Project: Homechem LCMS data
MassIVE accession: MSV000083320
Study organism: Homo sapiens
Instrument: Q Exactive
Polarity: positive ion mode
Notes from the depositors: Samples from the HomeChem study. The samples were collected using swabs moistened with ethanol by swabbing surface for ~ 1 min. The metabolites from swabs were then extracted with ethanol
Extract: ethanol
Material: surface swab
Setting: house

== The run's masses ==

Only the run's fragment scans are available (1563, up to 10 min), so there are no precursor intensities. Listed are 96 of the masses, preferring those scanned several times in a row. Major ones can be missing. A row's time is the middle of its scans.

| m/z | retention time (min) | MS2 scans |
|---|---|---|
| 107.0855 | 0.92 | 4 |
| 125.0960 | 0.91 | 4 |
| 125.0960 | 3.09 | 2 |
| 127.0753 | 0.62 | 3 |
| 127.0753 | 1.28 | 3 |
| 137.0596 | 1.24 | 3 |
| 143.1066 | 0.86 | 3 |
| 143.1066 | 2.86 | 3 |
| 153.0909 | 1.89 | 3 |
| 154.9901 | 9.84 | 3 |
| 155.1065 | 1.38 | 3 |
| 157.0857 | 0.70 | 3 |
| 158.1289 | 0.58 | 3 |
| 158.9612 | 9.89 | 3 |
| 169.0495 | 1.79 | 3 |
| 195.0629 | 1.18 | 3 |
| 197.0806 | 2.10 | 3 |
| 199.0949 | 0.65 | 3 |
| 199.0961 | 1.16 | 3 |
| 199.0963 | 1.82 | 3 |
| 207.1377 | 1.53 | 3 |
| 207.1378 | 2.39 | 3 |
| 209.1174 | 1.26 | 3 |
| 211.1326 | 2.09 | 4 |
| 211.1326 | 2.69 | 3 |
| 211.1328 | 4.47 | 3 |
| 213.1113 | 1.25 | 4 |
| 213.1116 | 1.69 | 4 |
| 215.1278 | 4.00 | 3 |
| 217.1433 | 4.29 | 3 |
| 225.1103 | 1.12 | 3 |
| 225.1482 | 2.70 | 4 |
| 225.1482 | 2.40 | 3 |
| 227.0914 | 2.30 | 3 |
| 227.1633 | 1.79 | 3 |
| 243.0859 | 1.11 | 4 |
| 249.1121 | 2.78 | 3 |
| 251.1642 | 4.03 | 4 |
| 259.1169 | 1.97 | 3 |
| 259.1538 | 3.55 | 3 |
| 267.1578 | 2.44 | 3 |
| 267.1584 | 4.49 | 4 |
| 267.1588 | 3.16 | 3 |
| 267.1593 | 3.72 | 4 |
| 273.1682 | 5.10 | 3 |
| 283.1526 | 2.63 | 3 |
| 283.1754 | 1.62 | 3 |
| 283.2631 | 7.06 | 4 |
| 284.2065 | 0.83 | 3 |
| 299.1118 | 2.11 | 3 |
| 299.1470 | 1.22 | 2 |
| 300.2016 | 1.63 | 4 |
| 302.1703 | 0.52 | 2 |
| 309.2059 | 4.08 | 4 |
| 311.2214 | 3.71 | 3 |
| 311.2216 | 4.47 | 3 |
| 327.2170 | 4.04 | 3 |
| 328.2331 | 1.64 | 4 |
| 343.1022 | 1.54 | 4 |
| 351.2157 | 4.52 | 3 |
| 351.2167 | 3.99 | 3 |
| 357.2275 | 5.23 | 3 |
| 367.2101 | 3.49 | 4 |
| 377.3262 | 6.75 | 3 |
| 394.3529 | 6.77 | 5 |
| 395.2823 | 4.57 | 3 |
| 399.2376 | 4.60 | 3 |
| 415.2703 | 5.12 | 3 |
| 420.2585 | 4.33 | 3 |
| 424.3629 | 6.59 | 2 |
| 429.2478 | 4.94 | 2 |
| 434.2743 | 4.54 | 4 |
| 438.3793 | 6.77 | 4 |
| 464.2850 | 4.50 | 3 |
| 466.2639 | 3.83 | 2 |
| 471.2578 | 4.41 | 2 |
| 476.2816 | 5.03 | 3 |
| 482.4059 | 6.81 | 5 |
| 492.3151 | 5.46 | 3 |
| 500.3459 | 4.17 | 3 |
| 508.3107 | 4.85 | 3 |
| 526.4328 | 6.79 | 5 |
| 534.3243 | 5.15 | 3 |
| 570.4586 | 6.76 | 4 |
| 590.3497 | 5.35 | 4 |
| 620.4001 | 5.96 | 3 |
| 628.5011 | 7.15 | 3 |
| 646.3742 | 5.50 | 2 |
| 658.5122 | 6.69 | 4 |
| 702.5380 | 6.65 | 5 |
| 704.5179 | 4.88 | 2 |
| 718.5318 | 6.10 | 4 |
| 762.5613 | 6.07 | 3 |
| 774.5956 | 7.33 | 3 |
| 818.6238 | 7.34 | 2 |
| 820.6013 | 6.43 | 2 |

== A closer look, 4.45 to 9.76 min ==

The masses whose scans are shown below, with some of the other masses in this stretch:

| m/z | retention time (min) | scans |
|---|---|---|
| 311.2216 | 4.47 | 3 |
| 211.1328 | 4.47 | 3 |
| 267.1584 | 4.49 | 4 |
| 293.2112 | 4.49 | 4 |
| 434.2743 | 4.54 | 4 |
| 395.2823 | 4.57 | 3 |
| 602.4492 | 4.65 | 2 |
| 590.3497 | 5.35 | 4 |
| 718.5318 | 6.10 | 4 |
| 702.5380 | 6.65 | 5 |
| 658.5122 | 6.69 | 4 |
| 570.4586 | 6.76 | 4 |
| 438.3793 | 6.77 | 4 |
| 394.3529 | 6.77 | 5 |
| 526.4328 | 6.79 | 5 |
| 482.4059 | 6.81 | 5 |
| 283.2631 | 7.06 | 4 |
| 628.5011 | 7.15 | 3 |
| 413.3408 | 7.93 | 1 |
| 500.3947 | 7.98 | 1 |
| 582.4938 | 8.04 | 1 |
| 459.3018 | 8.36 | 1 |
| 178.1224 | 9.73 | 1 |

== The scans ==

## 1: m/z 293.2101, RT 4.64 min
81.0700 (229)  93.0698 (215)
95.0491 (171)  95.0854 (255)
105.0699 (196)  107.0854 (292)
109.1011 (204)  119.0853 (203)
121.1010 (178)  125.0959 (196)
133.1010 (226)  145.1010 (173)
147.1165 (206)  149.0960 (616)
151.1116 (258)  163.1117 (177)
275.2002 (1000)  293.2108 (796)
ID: Composition C18H29O3+; not identified further. Class: Fatty Acyls.
Peak assignments:
81.0700 = C6H9+
93.0698 = C7H9+
95.0491 = C6H7O+
95.0854 = C7H11+
105.0699 = C8H9+
107.0854 = C8H11+
109.1011 = C8H13+
119.0853 = C9H11+
121.1010 = C9H13+
133.1010 = C10H13+
145.1010 = C11H13+
147.1165 = C11H15+
149.0960 = C10H13O+
151.1116 = C10H15O+
163.1117 = C11H15O+
275.2002 = C18H27O2+
293.2108 = precursor

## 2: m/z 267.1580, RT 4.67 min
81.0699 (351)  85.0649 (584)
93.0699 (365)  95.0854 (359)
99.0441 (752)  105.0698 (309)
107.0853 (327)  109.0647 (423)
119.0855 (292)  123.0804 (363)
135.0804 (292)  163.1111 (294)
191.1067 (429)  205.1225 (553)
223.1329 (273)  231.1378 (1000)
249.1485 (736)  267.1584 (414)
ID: Best ion formula, uncertain: C15H23O4+.
Peak assignments:
81.0699 = C6H9+
85.0649 = C5H9O+
93.0699 = C7H9+
95.0854 = C7H11+
99.0441 = C5H7O2+
105.0698 = C8H9+
107.0853 = C8H11+
109.0647 = C7H9O+
119.0855 = C9H11+
123.0804 = C8H11O+
163.1111 = C11H15O+
191.1067 = C12H15O2+
205.1225 = C13H17O2+
223.1329 = C13H19O3+
231.1378 = C15H19O2+
249.1485 = C15H21O3+
267.1584 = precursor

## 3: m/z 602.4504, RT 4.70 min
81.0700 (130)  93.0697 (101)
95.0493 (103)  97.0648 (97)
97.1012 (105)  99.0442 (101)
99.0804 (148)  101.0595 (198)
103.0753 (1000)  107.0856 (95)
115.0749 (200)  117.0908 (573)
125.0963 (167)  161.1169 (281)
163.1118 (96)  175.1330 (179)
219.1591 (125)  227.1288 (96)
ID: C29H64NO11+; most likely C29H60O11 as [M+NH4]+. No structure assigned.
Peak assignments:
81.0700 = C6H9+
93.0697 = C7H9+
95.0493 = C6H7O+
97.0648 = C6H9O+
97.1012 = C7H13+
99.0442 = C5H7O2+
99.0804 = C6H11O+
101.0595 = C5H9O2+
103.0753 = C5H11O2+
107.0856 = C8H11+
115.0749 = C6H11O2+
117.0908 = C6H13O2+
161.1169 = C8H17O3+
163.1118 = C11H15O+
175.1330 = C9H19O3+
219.1591 = C11H23O4+

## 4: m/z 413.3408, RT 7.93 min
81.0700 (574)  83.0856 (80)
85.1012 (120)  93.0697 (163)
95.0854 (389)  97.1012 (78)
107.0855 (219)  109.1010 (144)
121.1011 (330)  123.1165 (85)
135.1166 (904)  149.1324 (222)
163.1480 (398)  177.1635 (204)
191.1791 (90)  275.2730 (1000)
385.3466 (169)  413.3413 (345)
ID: Composition C28H45O2+; not identified further.
Peak assignments:
81.0700 = C6H9+
83.0856 = C6H11+
85.1012 = C6H13+
93.0697 = C7H9+
95.0854 = C7H11+
97.1012 = C7H13+
107.0855 = C8H11+
109.1010 = C8H13+
121.1011 = C9H13+
123.1165 = C9H15+
135.1166 = C10H15+
149.1324 = C11H17+
163.1480 = C12H19+
177.1635 = C13H21+
191.1791 = C14H23+
275.2730 = C20H35+
385.3466 = C27H45O+
413.3413 = precursor

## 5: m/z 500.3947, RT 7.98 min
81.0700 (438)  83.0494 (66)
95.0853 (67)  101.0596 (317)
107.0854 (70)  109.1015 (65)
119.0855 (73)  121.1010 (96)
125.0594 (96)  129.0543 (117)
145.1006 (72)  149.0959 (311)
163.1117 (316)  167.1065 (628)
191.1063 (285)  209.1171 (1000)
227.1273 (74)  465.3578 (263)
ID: C28H54NO6+; most likely C28H50O6 as [M+NH4]+. No structure assigned.
Peak assignments:
81.0700 = C6H9+
83.0494 = C5H7O+
95.0853 = C7H11+
101.0596 = C5H9O2+
107.0854 = C8H11+
109.1015 = C8H13+
119.0855 = C9H11+
121.1010 = C9H13+
125.0594 = C7H9O2+
129.0543 = C6H9O3+
145.1006 = C11H13+
149.0959 = C10H13O+
163.1117 = C11H15O+
167.1065 = C10H15O2+
191.1063 = C12H15O2+
209.1171 = C12H17O3+
227.1273 = C12H19O4+
465.3578 = C28H49O5+

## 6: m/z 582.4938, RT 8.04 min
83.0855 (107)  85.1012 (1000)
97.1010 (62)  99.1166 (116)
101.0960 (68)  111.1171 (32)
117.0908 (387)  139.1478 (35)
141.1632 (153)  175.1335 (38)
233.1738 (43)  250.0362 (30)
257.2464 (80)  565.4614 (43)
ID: C31H68NO8+; most likely C31H64O8 as [M+NH4]+. No structure assigned. Class: Organooxygen compounds.
Peak assignments:
83.0855 = C6H11+
85.1012 = C6H13+
97.1010 = C7H13+
99.1166 = C7H15+
101.0960 = C6H13O+
117.0908 = C6H13O2+
141.1632 = C10H21+
233.1738 = C12H25O4+
257.2464 = C16H33O2+
Structure candidates for C31H64O8 [M+NH4]+, most likely first:
CCCCCCCCCCOCC(C)OCC(C)OCC(C)OCC(C)OCC(C)OCC(C)OCC(C)O (in silico), p=19%
none of these, p=81%

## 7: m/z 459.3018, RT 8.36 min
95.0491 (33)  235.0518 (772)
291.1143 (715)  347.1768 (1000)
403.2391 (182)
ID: C28H44O3P+; most likely C28H43O3P as [M+H]+. No structure assigned. Class: Benzene and substituted derivatives.
Peak assignments:
235.0518 = C12H12O3P+
291.1143 = C16H20O3P+
347.1768 = C20H28O3P+
403.2391 = C24H36O3P+
Structure candidates for C28H43O3P [M+H]+, most likely first:
bis(2,4-ditert-butylphenyl) hydrogen phosphite, CC(C)(C)c1ccc(OP(O)Oc2ccc(C(C)(C)C)cc2C(C)(C)C)c(C(C)(C)C)c1, p=49%
bis(3,5-ditert-butylphenyl) hydrogen phosphite, CC(C)(C)c1cc(OP(O)Oc2cc(C(C)(C)C)cc(C(C)(C)C)c2)cc(C(C)(C)C)c1, p=3%
bis(3,4-ditert-butylphenyl) hydrogen phosphite, CC(C)(C)c1ccc(OP(O)Oc2ccc(C(C)(C)C)c(C(C)(C)C)c2)cc1C(C)(C)C, p=3%
none of these, p=45%

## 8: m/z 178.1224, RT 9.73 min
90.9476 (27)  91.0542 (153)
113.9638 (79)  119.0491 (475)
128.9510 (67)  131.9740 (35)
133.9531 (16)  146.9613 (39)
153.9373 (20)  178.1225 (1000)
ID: Composition C11H16NO+; not identified further.
Peak assignments:
91.0542 = C7H7+
119.0491 = C8H7O+
178.1225 = precursor
Structure candidates for C11H16NO [M]+, most likely first:
trimethyl-(4-methylbenzoyl)azanium, Cc1ccc(C(=O)[N+](C)(C)C)cc1, p=9%
(2-formylphenyl)methyl-trimethylazanium, C[N+](C)(C)Cc1ccccc1C=O, p=4%
trimethyl(phenacyl)azanium, C[N+](C)(C)CC(=O)c1ccccc1, p=3%
none of these, p=84%

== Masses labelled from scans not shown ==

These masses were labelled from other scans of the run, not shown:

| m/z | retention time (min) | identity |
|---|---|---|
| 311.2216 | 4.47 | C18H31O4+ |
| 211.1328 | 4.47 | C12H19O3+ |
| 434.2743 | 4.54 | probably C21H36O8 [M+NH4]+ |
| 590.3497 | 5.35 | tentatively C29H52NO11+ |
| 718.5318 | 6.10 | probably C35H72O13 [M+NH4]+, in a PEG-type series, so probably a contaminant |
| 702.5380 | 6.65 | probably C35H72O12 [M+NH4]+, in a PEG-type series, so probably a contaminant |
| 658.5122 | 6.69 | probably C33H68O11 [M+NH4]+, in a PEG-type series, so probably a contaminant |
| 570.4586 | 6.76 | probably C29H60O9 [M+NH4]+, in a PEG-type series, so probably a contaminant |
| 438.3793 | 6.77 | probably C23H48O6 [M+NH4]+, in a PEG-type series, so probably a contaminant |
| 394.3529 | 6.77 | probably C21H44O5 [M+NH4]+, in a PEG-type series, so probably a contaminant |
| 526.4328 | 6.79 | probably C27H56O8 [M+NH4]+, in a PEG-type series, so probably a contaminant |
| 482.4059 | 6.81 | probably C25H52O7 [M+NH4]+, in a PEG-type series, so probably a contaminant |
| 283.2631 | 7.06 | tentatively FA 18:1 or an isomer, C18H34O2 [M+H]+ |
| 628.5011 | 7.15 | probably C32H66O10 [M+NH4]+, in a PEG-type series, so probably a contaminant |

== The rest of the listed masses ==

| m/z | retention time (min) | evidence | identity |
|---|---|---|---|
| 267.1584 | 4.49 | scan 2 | tentatively C15H23O4+ |
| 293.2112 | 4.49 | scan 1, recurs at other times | C18H29O3+ (perhaps background, or a peak's tail) |
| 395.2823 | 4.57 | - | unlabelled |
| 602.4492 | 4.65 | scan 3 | probably C29H60O11 [M+NH4]+ |
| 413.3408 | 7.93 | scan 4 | C28H45O2+ |
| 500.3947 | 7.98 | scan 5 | probably C28H50O6 [M+NH4]+ |
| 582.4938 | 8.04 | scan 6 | probably C31H64O8 [M+NH4]+ |
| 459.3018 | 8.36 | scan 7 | probably C28H43O3P [M+H]+ |
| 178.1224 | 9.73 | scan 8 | C11H16NO+ |